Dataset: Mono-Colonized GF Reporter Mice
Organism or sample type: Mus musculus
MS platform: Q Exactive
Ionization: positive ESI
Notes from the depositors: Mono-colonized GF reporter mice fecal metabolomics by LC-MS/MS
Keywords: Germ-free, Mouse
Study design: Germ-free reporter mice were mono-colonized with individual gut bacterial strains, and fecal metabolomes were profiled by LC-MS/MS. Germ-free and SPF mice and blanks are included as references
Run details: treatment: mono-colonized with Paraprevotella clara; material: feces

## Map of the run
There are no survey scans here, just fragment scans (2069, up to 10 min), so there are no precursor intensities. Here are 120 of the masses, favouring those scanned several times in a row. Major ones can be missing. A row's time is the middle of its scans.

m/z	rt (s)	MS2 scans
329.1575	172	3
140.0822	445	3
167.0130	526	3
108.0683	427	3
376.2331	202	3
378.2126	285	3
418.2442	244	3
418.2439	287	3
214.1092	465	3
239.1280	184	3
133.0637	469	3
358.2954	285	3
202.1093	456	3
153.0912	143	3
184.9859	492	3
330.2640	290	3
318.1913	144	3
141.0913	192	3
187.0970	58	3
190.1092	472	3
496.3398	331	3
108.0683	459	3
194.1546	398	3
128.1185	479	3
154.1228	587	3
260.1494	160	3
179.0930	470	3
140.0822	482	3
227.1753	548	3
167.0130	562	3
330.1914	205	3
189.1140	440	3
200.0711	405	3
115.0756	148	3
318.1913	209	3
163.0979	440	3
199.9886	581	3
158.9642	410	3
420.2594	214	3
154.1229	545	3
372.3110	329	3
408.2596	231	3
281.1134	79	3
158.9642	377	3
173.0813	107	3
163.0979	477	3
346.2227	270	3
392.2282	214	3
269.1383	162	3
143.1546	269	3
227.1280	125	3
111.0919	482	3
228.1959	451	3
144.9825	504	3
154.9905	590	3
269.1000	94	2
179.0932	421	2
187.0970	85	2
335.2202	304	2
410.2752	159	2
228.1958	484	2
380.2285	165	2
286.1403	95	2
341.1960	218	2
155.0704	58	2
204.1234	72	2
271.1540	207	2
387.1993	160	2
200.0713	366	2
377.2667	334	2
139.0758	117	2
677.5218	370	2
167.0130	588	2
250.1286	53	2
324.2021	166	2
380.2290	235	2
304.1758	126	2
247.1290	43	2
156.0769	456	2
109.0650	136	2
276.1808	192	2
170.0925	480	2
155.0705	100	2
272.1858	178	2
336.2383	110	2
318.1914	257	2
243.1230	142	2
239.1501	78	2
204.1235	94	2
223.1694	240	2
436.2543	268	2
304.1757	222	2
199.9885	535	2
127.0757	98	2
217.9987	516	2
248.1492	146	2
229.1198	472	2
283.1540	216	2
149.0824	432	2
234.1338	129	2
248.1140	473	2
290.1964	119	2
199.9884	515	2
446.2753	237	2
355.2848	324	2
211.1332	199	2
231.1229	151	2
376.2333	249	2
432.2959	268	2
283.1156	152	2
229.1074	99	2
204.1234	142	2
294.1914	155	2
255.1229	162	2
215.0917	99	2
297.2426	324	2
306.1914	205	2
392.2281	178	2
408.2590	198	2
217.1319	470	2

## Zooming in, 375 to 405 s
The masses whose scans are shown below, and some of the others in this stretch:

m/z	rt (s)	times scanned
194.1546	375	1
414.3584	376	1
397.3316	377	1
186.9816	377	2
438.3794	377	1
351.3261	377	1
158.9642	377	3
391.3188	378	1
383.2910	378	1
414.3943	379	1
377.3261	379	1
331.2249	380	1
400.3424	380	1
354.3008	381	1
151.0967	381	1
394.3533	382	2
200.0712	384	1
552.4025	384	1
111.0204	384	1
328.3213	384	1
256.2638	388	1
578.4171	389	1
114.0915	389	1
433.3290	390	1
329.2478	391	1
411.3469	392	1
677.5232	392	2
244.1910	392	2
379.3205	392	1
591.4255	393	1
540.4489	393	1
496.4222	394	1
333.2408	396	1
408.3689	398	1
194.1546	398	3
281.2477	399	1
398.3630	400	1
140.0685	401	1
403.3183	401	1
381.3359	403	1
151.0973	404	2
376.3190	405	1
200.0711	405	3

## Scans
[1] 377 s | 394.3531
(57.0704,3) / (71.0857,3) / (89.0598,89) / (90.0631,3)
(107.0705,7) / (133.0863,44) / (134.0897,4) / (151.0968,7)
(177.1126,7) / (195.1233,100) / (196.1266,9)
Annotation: Likely formula C21H44O5 ([M+NH4]+, ion C21H48NO5+). Likely class: Organooxygen compounds.
Assigned peaks: 107.0705 = C4H11O3+; 151.0968 = C6H15O4+; 195.1233 = C8H19O5+ loss of C13H29N
Ranked candidates for C21H44O5 [M+NH4]+: 2-[2-[2-(2-tridecoxyethoxy)ethoxy]ethoxy]ethanol, CCCCCCCCCCCCCOCCOCCOCCOCCO, p=0.13; 2-[2-[2-(2-tridecan-7-yloxyethoxy)ethoxy]ethoxy]ethanol, CCCCCCC(CCCCCC)OCCOCCOCCOCCO, p=0.06; CCCCCCCCCCCC(C)OCCOCCOCCOCCO (in silico), p=0.04; other, p=0.77

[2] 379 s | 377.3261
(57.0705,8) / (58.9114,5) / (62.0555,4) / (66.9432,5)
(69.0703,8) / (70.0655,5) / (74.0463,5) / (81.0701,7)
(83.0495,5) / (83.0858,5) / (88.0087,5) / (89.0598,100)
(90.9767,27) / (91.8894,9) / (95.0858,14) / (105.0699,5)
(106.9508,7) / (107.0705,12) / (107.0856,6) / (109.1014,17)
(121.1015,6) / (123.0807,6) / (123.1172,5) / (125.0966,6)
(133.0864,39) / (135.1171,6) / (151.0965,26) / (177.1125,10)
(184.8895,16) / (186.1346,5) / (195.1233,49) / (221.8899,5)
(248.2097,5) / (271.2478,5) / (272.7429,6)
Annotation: Comes out with scan 1, and together they fit one molecule, C21H44O5, as [M+NH4]+ there and [M+H]+ here. The ion is then C21H45O5+.
Assigned peaks: 57.0705 = C4H9+; 69.0703 = C5H9+; 81.0701 = C6H9+; 83.0495 = C5H7O+; 83.0858 = C6H11+; 95.0858 = C7H11+; 105.0699 = C8H9+; 107.0705 = C4H11O3+; 107.0856 = C8H11+; 109.1014 = C8H13+; 123.1172 = C9H15+; 125.0966 = C8H13O+; 135.1171 = C10H15+; 151.0965 = C6H15O4+; 195.1233 = C8H19O5+ loss of C13H26
Ranked candidates for C21H44O5 [M+H]+: 2-[2-[2-(2-tridecoxyethoxy)ethoxy]ethoxy]ethanol, CCCCCCCCCCCCCOCCOCCOCCOCCO, p=0.46; 2-[2-[2-[2-(11-methyldodecoxy)ethoxy]ethoxy]ethoxy]ethanol, CC(C)CCCCCCCCCCOCCOCCOCCOCCO, p=0.03; other, p=0.51

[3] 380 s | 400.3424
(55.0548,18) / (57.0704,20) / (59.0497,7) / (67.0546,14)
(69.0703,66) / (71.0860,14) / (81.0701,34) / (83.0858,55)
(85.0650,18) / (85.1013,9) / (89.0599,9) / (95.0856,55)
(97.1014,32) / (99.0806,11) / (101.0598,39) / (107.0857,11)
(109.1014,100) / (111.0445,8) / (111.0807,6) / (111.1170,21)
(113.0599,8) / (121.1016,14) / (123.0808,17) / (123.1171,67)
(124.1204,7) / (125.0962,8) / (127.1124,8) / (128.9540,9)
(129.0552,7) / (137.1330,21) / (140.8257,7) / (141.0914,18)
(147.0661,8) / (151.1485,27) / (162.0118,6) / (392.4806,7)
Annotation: Likely formula C23H42O4 ([M+NH4]+, ion C23H46NO4+).
Assigned peaks: 55.0548 = C4H7+; 57.0704 = C4H9+; 59.0497 = C3H7O+; 67.0546 = C5H7+; 69.0703 = C5H9+; 71.0860 = C5H11+; 81.0701 = C6H9+; 83.0858 = C6H11+; 85.0650 = C5H9O+; 85.1013 = C6H13+; 95.0856 = C7H11+; 97.1014 = C7H13+; 99.0806 = C6H11O+; 101.0598 = C5H9O2+; 107.0857 = C8H11+; 109.1014 = C8H13+; 111.0445 = C6H7O2+; 111.0807 = C7H11O+; 111.1170 = C8H15+; 113.0599 = C6H9O2+; 123.1171 = C9H15+; 125.0962 = C8H13O+; 127.1124 = C8H15O+; 129.0552 = C6H9O3+; 137.1330 = C10H17+; 141.0914 = C8H13O2+; 147.0661 = C6H11O4+; 151.1485 = C11H19+

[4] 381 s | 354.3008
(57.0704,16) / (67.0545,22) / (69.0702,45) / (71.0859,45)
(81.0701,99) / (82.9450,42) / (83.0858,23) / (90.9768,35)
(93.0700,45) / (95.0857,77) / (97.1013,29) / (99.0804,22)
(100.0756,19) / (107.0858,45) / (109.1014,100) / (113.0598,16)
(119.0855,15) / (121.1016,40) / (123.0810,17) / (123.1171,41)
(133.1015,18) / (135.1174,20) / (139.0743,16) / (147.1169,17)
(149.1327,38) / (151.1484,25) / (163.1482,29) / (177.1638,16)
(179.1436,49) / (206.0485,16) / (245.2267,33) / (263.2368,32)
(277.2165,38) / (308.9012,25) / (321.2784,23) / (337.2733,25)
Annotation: Ion formula C21H40NO3+; adduct and structure open.
Assigned peaks: 57.0704 = C4H9+; 67.0545 = C5H7+; 69.0702 = C5H9+; 71.0859 = C5H11+; 81.0701 = C6H9+; 83.0858 = C6H11+; 93.0700 = C7H9+; 95.0857 = C7H11+; 97.1013 = C7H13+; 99.0804 = C6H11O+; 107.0858 = C8H11+; 109.1014 = C8H13+; 113.0598 = C6H9O2+; 119.0855 = C9H11+; 123.1171 = C9H15+; 133.1015 = C10H13+; 135.1174 = C10H15+; 147.1169 = C11H15+; 149.1327 = C11H17+; 151.1484 = C11H19+; 163.1482 = C12H19+ loss of C9H21NO3; 177.1638 = C13H21+ loss of C8H19NO3; 179.1436 = C12H19O+ loss of C9H21NO2; 245.2267 = C18H29+; 263.2368 = C18H31O+ loss of C3H9NO2; 277.2165 = C18H29O2+; 337.2733 = C21H37O3+ loss of NH3

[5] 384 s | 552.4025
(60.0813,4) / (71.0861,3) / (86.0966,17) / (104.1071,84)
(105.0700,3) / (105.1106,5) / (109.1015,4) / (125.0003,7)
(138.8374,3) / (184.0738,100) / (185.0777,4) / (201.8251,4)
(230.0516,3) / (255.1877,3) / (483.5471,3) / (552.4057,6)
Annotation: Level 3: LPC 20:0 | C28H58NO7P | [M+H]+.
Assigned peaks: 60.0813 = C3H10N+; 86.0966 = C5H12N+; 104.1071 = C5H14NO+; 125.0003 = C2H6O4P+; 184.0738 = C5H15NO4P+; 552.4057 = C28H59NO7P+ precursor

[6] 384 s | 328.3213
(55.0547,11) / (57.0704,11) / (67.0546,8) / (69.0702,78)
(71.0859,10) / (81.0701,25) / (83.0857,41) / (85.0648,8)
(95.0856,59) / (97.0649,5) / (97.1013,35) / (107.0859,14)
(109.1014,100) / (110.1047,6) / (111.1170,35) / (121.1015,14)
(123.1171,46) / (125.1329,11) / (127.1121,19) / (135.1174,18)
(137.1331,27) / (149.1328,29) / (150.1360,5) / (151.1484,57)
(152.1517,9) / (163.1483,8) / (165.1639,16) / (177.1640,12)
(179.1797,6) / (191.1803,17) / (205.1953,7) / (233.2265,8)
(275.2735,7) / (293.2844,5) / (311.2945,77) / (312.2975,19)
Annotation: Likely formula C20H38O2 ([M+NH4]+, ion C20H42NO2+).
Assigned peaks: 55.0547 = C4H7+; 57.0704 = C4H9+; 67.0546 = C5H7+; 69.0702 = C5H9+; 71.0859 = C5H11+; 81.0701 = C6H9+; 83.0857 = C6H11+; 85.0648 = C5H9O+; 95.0856 = C7H11+; 97.0649 = C6H9O+; 97.1013 = C7H13+; 107.0859 = C8H11+; 109.1014 = C8H13+; 111.1170 = C8H15+; 123.1171 = C9H15+; 125.1329 = C9H17+; 127.1121 = C8H15O+; 135.1174 = C10H15+; 137.1331 = C10H17+; 149.1328 = C11H17+; 151.1484 = C11H19+; 163.1483 = C12H19+; 165.1639 = C12H21+; 177.1640 = C13H21+; 179.1797 = C13H23+; 233.2265 = C17H29+; 275.2735 = C20H35+ loss of 2 H2O + NH3; 293.2844 = C20H37O+ loss of H2O + NH3; 311.2945 = C20H39O2+ loss of NH3

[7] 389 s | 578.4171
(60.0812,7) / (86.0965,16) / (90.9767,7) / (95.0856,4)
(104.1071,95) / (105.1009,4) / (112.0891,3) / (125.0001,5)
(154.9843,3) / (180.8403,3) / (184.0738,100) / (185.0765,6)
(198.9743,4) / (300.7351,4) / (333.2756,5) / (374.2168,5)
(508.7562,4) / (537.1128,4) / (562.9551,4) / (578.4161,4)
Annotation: lysophosphatidylcholine; LPC 22:1; C30H60NO7P; [M+H]+. The chain is known only by its carbons and double bonds.
Assigned peaks: 60.0812 = C3H10N+; 86.0965 = C5H12N+; 95.0856 = C7H11+; 104.1071 = C5H14NO+; 125.0001 = C2H6O4P+; 184.0738 = C5H15NO4P+; 578.4161 = C30H61NO7P+ precursor

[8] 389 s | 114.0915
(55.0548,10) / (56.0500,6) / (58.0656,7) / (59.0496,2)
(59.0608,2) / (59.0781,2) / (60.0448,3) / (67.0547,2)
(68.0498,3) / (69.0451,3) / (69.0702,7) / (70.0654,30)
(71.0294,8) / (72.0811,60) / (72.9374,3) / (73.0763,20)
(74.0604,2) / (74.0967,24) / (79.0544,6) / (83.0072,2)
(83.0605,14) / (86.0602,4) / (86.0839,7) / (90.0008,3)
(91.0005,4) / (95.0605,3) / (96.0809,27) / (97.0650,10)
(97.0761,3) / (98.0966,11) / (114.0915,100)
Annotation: Ion formula C6H12NO+; adduct and structure open.
Assigned peaks: 55.0548 = C4H7+ loss of C2H5NO; 56.0500 = C3H6N+ loss of C3H6O; 58.0656 = C3H8N+ loss of C3H4O; 60.0448 = C2H6NO+ loss of C4H6; 68.0498 = C4H6N+ loss of C2H6O; 69.0702 = C5H9+ loss of CH3NO; 70.0654 = C4H8N+ loss of C2H4O; 72.0811 = C4H10N+ loss of C2H2O; 79.0544 = C6H7+ loss of H2O + NH3; 86.0602 = C4H8NO+ loss of C2H4; 96.0809 = C6H10N+ loss of H2O; 97.0650 = C6H9O+ loss of NH3; 114.0915 = C6H12NO+ precursor

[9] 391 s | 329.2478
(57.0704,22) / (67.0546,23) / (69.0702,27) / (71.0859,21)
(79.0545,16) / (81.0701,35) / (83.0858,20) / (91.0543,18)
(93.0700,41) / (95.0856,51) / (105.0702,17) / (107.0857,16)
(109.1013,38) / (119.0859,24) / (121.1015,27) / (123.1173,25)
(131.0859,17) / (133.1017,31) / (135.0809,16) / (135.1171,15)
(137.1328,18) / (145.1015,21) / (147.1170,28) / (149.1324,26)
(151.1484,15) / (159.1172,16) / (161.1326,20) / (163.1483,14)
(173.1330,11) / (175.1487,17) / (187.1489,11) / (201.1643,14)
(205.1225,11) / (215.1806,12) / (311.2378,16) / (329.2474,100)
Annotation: Ion formula C22H33O2+; adduct and structure open. Likely class: Fatty Acyls.
Assigned peaks: 57.0704 = C4H9+; 67.0546 = C5H7+; 69.0702 = C5H9+; 71.0859 = C5H11+; 79.0545 = C6H7+; 81.0701 = C6H9+; 83.0858 = C6H11+; 91.0543 = C7H7+; 93.0700 = C7H9+; 95.0856 = C7H11+; 105.0702 = C8H9+; 107.0857 = C8H11+; 109.1013 = C8H13+; 119.0859 = C9H11+; 123.1173 = C9H15+; 131.0859 = C10H11+ loss of C12H22O2; 133.1017 = C10H13+ loss of C12H20O2; 135.0809 = C9H11O+ loss of C13H22O; 135.1171 = C10H15+ loss of C12H18O2; 137.1328 = C10H17+ loss of C12H16O2; 145.1015 = C11H13+ loss of C11H20O2; 147.1170 = C11H15+ loss of C11H18O2; 149.1324 = C11H17+ loss of C11H16O2; 151.1484 = C11H19+ loss of C11H14O2; 159.1172 = C12H15+ loss of C10H18O2; 161.1326 = C12H17+ loss of C10H16O2; 163.1483 = C12H19+ loss of C10H14O2; 173.1330 = C13H17+ loss of C9H16O2; 175.1487 = C13H19+ loss of C9H14O2; 187.1489 = C14H19+ loss of C8H14O2; 201.1643 = C15H21+ loss of C7H12O2; 205.1225 = C13H17O2+ loss of C9H16; 215.1806 = C16H23+ loss of C6H10O2; 311.2378 = C22H31O+ loss of H2O; 329.2474 = C22H33O2+ precursor

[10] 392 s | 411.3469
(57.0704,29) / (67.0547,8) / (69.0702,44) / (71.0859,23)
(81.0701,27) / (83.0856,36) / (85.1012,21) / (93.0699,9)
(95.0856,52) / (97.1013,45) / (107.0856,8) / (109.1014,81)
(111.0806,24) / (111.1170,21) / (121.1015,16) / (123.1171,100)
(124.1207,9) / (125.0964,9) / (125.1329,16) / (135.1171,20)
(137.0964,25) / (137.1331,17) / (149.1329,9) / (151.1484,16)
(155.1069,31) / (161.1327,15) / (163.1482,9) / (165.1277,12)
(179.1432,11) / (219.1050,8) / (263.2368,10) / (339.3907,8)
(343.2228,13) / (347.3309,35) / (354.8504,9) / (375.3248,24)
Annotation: Likely formula C25H46O4 ([M+H]+, ion C25H47O4+).
Assigned peaks: 57.0704 = C4H9+; 67.0547 = C5H7+; 69.0702 = C5H9+; 71.0859 = C5H11+; 81.0701 = C6H9+; 83.0856 = C6H11+; 85.1012 = C6H13+; 93.0699 = C7H9+; 95.0856 = C7H11+; 97.1013 = C7H13+; 107.0856 = C8H11+; 109.1014 = C8H13+; 111.0806 = C7H11O+; 111.1170 = C8H15+; 123.1171 = C9H15+; 125.0964 = C8H13O+; 125.1329 = C9H17+; 135.1171 = C10H15+; 137.1331 = C10H17+; 149.1329 = C11H17+; 151.1484 = C11H19+; 155.1069 = C9H15O2+; 161.1327 = C12H17+; 163.1482 = C12H19+; 165.1277 = C11H17O+; 179.1432 = C12H19O+; 263.2368 = C18H31O+ loss of C7H16O3; 347.3309 = C24H43O+ loss of CH2O2 + H2O

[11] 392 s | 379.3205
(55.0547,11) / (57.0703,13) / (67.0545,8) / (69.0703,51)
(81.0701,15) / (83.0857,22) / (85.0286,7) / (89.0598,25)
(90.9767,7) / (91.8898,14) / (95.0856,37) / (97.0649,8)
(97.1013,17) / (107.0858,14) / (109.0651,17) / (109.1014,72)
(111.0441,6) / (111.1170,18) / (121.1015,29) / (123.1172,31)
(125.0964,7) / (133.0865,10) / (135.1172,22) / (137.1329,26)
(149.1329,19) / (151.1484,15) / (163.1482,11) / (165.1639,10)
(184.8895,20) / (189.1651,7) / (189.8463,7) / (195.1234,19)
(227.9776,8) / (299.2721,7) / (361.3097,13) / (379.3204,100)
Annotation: Ion formula probably C24H43O3+.
Assigned peaks: 55.0547 = C4H7+; 57.0703 = C4H9+; 67.0545 = C5H7+; 69.0703 = C5H9+; 81.0701 = C6H9+; 83.0857 = C6H11+; 85.0286 = C4H5O2+; 95.0856 = C7H11+; 97.0649 = C6H9O+; 97.1013 = C7H13+; 107.0858 = C8H11+; 109.0651 = C7H9O+; 109.1014 = C8H13+; 111.0441 = C6H7O2+; 111.1170 = C8H15+; 123.1172 = C9H15+; 125.0964 = C8H13O+; 135.1172 = C10H15+; 137.1329 = C10H17+; 149.1329 = C11H17+; 151.1484 = C11H19+; 163.1482 = C12H19+; 165.1639 = C12H21+; 189.1651 = C14H21+ loss of C10H22O3; 361.3097 = C24H41O2+ loss of H2O; 379.3204 = C24H43O3+ precursor

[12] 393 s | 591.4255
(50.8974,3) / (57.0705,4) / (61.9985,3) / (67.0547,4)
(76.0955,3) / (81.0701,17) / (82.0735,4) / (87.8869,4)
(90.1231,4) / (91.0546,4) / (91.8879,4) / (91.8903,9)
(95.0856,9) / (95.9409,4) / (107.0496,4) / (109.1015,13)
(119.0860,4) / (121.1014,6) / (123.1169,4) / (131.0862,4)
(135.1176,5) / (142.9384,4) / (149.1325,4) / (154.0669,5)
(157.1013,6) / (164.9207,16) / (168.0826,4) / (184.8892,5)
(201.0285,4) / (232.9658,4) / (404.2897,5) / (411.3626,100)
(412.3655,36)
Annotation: Ion formula C35H59O7+; adduct and structure open.
Assigned peaks: 81.0701 = C6H9+; 95.0856 = C7H11+; 109.1015 = C8H13+; 135.1176 = C10H15+; 157.1013 = C12H13+; 411.3626 = C29H47O+ loss of C6H12O6

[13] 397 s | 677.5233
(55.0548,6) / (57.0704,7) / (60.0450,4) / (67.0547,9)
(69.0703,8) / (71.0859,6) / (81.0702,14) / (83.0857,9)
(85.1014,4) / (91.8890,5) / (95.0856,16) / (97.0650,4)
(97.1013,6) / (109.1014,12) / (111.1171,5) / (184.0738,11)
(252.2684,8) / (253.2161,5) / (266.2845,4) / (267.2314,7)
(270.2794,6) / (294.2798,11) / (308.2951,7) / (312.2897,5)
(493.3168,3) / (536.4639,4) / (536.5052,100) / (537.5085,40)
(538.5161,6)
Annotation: Ion formula probably C36H74N2O7P+.
Assigned peaks: 55.0548 = C4H7+; 57.0704 = C4H9+; 60.0450 = C2H6NO+; 67.0547 = C5H7+; 69.0703 = C5H9+; 71.0859 = C5H11+; 81.0702 = C6H9+; 83.0857 = C6H11+; 95.0856 = C7H11+; 97.1013 = C7H13+; 109.1014 = C8H13+; 111.1171 = C8H15+; 184.0738 = C5H15NO4P+; 252.2684 = C17H34N+; 253.2161 = C16H29O2+; 266.2845 = C18H36N+; 267.2314 = C17H31O2+; 270.2794 = C17H36NO+; 294.2798 = C19H36NO+; 308.2951 = C20H38NO+; 312.2897 = C19H38NO2+; 536.5052 = C34H66NO3+ loss of C2H8NO4P

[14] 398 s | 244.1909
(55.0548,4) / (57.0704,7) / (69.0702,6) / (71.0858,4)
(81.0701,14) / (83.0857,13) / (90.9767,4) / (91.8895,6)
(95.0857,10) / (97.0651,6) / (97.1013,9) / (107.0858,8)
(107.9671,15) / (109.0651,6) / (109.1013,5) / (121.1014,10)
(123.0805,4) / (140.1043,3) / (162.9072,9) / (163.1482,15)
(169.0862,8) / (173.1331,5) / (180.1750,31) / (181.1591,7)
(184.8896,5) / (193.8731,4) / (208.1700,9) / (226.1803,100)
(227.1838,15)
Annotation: Likely formula C13H25NO3 ([M+H]+, ion C13H26NO3+).
Assigned peaks: 55.0548 = C4H7+ loss of C9H19NO3; 57.0704 = C4H9+ loss of C9H17NO3; 69.0702 = C5H9+ loss of C8H17NO3; 81.0701 = C6H9+ loss of C7H17NO3; 83.0857 = C6H11+ loss of C7H15NO3; 95.0857 = C7H11+ loss of C6H15NO3; 97.0651 = C6H9O+ loss of C7H17NO2; 97.1013 = C7H13+ loss of C6H13NO3; 107.0858 = C8H11+; 109.0651 = C7H9O+; 109.1013 = C8H13+ loss of C5H13NO3; 163.1482 = C12H19+; 173.1331 = C13H17+; 180.1750 = C12H22N+ loss of CH2O2 + H2O; 181.1591 = C12H21O+ loss of CH5NO2; 208.1700 = C13H22NO+ loss of 2 H2O; 226.1803 = C13H24NO2+ loss of H2O
Ranked candidates for C13H25NO3 [M+H]+: 13-amino-13-oxotridecanoic acid, NC(=O)CCCCCCCCCCCC(=O)O (in silico), p=0.21; other, p=0.79

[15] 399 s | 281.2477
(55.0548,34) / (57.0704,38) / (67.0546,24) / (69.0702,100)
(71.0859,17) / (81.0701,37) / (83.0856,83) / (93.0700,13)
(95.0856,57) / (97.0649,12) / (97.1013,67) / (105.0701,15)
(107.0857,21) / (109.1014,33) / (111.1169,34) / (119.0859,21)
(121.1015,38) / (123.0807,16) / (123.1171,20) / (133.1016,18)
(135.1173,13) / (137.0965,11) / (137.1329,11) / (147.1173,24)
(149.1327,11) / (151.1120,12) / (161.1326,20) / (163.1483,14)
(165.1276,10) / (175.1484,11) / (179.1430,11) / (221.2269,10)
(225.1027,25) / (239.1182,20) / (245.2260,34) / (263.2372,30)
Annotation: Ion formula C18H33O2+; adduct and structure open. Likely class: Fatty Acyls.
Assigned peaks: 55.0548 = C4H7+; 57.0704 = C4H9+; 67.0546 = C5H7+; 69.0702 = C5H9+; 71.0859 = C5H11+; 81.0701 = C6H9+; 83.0856 = C6H11+ loss of C12H22O2; 93.0700 = C7H9+ loss of C11H24O2; 95.0856 = C7H11+ loss of C11H22O2; 97.0649 = C6H9O+ loss of C12H24O; 97.1013 = C7H13+ loss of C11H20O2; 105.0701 = C8H9+; 107.0857 = C8H11+ loss of C10H22O2; 109.1014 = C8H13+ loss of C10H20O2; 111.1169 = C8H15+ loss of C10H18O2; 119.0859 = C9H11+; 123.1171 = C9H15+ loss of C9H18O2; 133.1016 = C10H13+; 135.1173 = C10H15+ loss of C8H18O2; 137.1329 = C10H17+ loss of C8H16O2; 147.1173 = C11H15+; 149.1327 = C11H17+ loss of C7H16O2; 151.1120 = C10H15O+ loss of C8H18O; 163.1483 = C12H19+ loss of C6H14O2; 165.1276 = C11H17O+ loss of C7H16O; 179.1430 = C12H19O+ loss of C6H14O; 221.2269 = C16H29+ loss of C2H4O2; 245.2260 = C18H29+ loss of 2 H2O; 263.2372 = C18H31O+ loss of H2O

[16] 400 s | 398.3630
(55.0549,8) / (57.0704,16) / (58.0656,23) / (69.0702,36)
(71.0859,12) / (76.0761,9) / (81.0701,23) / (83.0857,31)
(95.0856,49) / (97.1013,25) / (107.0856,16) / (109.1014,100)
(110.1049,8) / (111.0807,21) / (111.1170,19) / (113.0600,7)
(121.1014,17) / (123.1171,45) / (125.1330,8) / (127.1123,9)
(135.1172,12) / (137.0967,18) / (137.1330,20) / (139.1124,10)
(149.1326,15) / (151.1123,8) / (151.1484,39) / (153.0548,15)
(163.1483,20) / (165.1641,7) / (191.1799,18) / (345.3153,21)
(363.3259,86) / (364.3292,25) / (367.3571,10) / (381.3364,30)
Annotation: Ion formula C24H48NO3+; adduct and structure open.
Assigned peaks: 55.0549 = C4H7+; 57.0704 = C4H9+; 69.0702 = C5H9+; 71.0859 = C5H11+; 81.0701 = C6H9+; 83.0857 = C6H11+; 95.0856 = C7H11+; 97.1013 = C7H13+; 107.0856 = C8H11+; 109.1014 = C8H13+; 111.0807 = C7H11O+; 111.1170 = C8H15+; 113.0600 = C6H9O2+; 123.1171 = C9H15+; 125.1330 = C9H17+; 127.1123 = C8H15O+; 135.1172 = C10H15+; 137.1330 = C10H17+; 139.1124 = C9H15O+; 149.1326 = C11H17+; 151.1123 = C10H15O+; 151.1484 = C11H19+; 163.1483 = C12H19+; 165.1641 = C12H21+; 191.1799 = C14H23+; 345.3153 = C24H41O+ loss of 2 H2O + NH3; 363.3259 = C24H43O2+ loss of H2O + NH3; 381.3364 = C24H45O3+ loss of NH3

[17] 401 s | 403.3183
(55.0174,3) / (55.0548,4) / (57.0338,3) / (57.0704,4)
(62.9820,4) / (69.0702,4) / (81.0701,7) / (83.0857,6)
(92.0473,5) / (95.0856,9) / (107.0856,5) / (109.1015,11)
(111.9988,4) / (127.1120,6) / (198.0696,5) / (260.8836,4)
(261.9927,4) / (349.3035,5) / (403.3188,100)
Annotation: Likely formula C24H44O3 ([M+Na]+, ion C24H44NaO3+). Another ion of the same compound would help confirm this.
Assigned peaks: 55.0174 = C3H3O+; 55.0548 = C4H7+; 57.0338 = C3H5O+; 57.0704 = C4H9+; 69.0702 = C5H9+; 81.0701 = C6H9+; 83.0857 = C6H11+; 95.0856 = C7H11+; 107.0856 = C8H11+; 109.1015 = C8H13+; 127.1120 = C8H15O+; 403.3188 = C24H44NaO3+ precursor

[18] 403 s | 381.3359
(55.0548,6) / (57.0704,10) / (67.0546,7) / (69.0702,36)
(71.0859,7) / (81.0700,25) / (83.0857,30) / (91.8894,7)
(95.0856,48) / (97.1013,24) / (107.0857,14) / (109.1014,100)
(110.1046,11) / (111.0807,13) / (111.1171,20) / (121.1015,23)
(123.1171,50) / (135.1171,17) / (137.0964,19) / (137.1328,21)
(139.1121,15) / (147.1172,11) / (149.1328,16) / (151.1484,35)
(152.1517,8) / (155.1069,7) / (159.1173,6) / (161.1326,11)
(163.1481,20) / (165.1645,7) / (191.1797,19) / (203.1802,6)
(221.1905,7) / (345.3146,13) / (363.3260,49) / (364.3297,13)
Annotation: Comes out with scan 17, and the two masses fit one molecule, C24H44O3, as [M+Na]+ there and [M+H]+ here. That would make the ion C24H45O3+.
Assigned peaks: 55.0548 = C4H7+; 57.0704 = C4H9+; 67.0546 = C5H7+; 69.0702 = C5H9+; 71.0859 = C5H11+; 81.0700 = C6H9+; 83.0857 = C6H11+; 95.0856 = C7H11+; 97.1013 = C7H13+; 107.0857 = C8H11+; 109.1014 = C8H13+; 111.0807 = C7H11O+; 111.1171 = C8H15+; 123.1171 = C9H15+; 135.1171 = C10H15+; 137.1328 = C10H17+; 139.1121 = C9H15O+; 149.1328 = C11H17+; 151.1484 = C11H19+; 155.1069 = C9H15O2+; 163.1481 = C12H19+; 165.1645 = C12H21+; 191.1797 = C14H23+ loss of C10H22O3; 221.1905 = C15H25O+ loss of C9H20O2; 363.3260 = C24H43O2+ loss of H2O

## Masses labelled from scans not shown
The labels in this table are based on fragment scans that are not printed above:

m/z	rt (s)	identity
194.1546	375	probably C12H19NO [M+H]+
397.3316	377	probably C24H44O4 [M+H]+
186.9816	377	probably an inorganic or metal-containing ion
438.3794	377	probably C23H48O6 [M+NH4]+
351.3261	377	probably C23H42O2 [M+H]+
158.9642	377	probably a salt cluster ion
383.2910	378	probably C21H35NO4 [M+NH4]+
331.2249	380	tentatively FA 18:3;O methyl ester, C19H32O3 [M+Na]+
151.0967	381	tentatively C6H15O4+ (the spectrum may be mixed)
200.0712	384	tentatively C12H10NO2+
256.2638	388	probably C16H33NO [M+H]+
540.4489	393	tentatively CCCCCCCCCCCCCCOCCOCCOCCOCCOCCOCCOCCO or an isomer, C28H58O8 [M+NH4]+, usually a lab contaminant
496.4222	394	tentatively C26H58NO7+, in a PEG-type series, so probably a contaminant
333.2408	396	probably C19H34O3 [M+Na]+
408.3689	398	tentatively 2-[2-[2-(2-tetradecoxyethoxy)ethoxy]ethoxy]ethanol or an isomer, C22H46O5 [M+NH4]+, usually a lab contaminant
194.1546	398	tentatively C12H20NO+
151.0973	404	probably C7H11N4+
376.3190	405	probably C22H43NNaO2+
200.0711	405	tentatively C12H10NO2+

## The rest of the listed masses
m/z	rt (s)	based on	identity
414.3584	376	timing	probably [M+NH4]+ of the molecule that gives 397.3316 (C24H44O4)
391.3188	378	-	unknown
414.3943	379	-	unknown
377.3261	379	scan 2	probably C21H44O5 [M+H]+
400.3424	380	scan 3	probably C23H42O4 [M+NH4]+
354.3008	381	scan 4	C21H40NO3+
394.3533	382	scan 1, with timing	probably [M+NH4]+ of the molecule that gives 377.3261 (C21H44O5)
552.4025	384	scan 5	LPC 20:0, C28H58NO7P [M+H]+
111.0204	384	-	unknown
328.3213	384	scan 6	probably C20H38O2 [M+NH4]+
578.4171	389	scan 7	LPC 22:1, C30H60NO7P [M+H]+
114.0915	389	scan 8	C6H12NO+
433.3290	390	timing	probably [M+Na]+ of the molecule that gives 411.3469 (C25H46O4)
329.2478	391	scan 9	C22H33O2+
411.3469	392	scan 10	probably C25H46O4 [M+H]+
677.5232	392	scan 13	tentatively C36H74N2O7P+
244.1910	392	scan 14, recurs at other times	probably C13H25NO3 [M+H]+ (perhaps background, or a peak's tail)
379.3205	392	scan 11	tentatively C24H43O3+
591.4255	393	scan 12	C35H59O7+
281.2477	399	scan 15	C18H33O2+
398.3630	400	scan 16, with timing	probably [M+NH4]+ of the molecule that gives 381.3359 (C24H44O3)
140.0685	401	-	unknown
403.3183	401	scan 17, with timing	probably [M+Na]+ of the molecule that gives 381.3359 (C24H44O3)
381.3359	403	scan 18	probably C24H44O3 [M+H]+

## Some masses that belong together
- At 377 s, 2 masses probably come from one molecule, C24H44O4: 397.3316 [M+H]+ and 414.3584 [M+NH4]+.
- At 379 s, 2 masses probably come from one molecule, C21H44O5: 377.3261 [M+H]+ and 394.3533 [M+NH4]+.
- At 392 s, 2 masses probably come from one molecule, C25H46O4: 411.3469 [M+H]+ and 433.3290 [M+Na]+.
- At 403 s, 3 masses probably come from one molecule, C24H44O3: 381.3359 [M+H]+, 403.3183 [M+Na]+ and 398.3630 [M+NH4]+.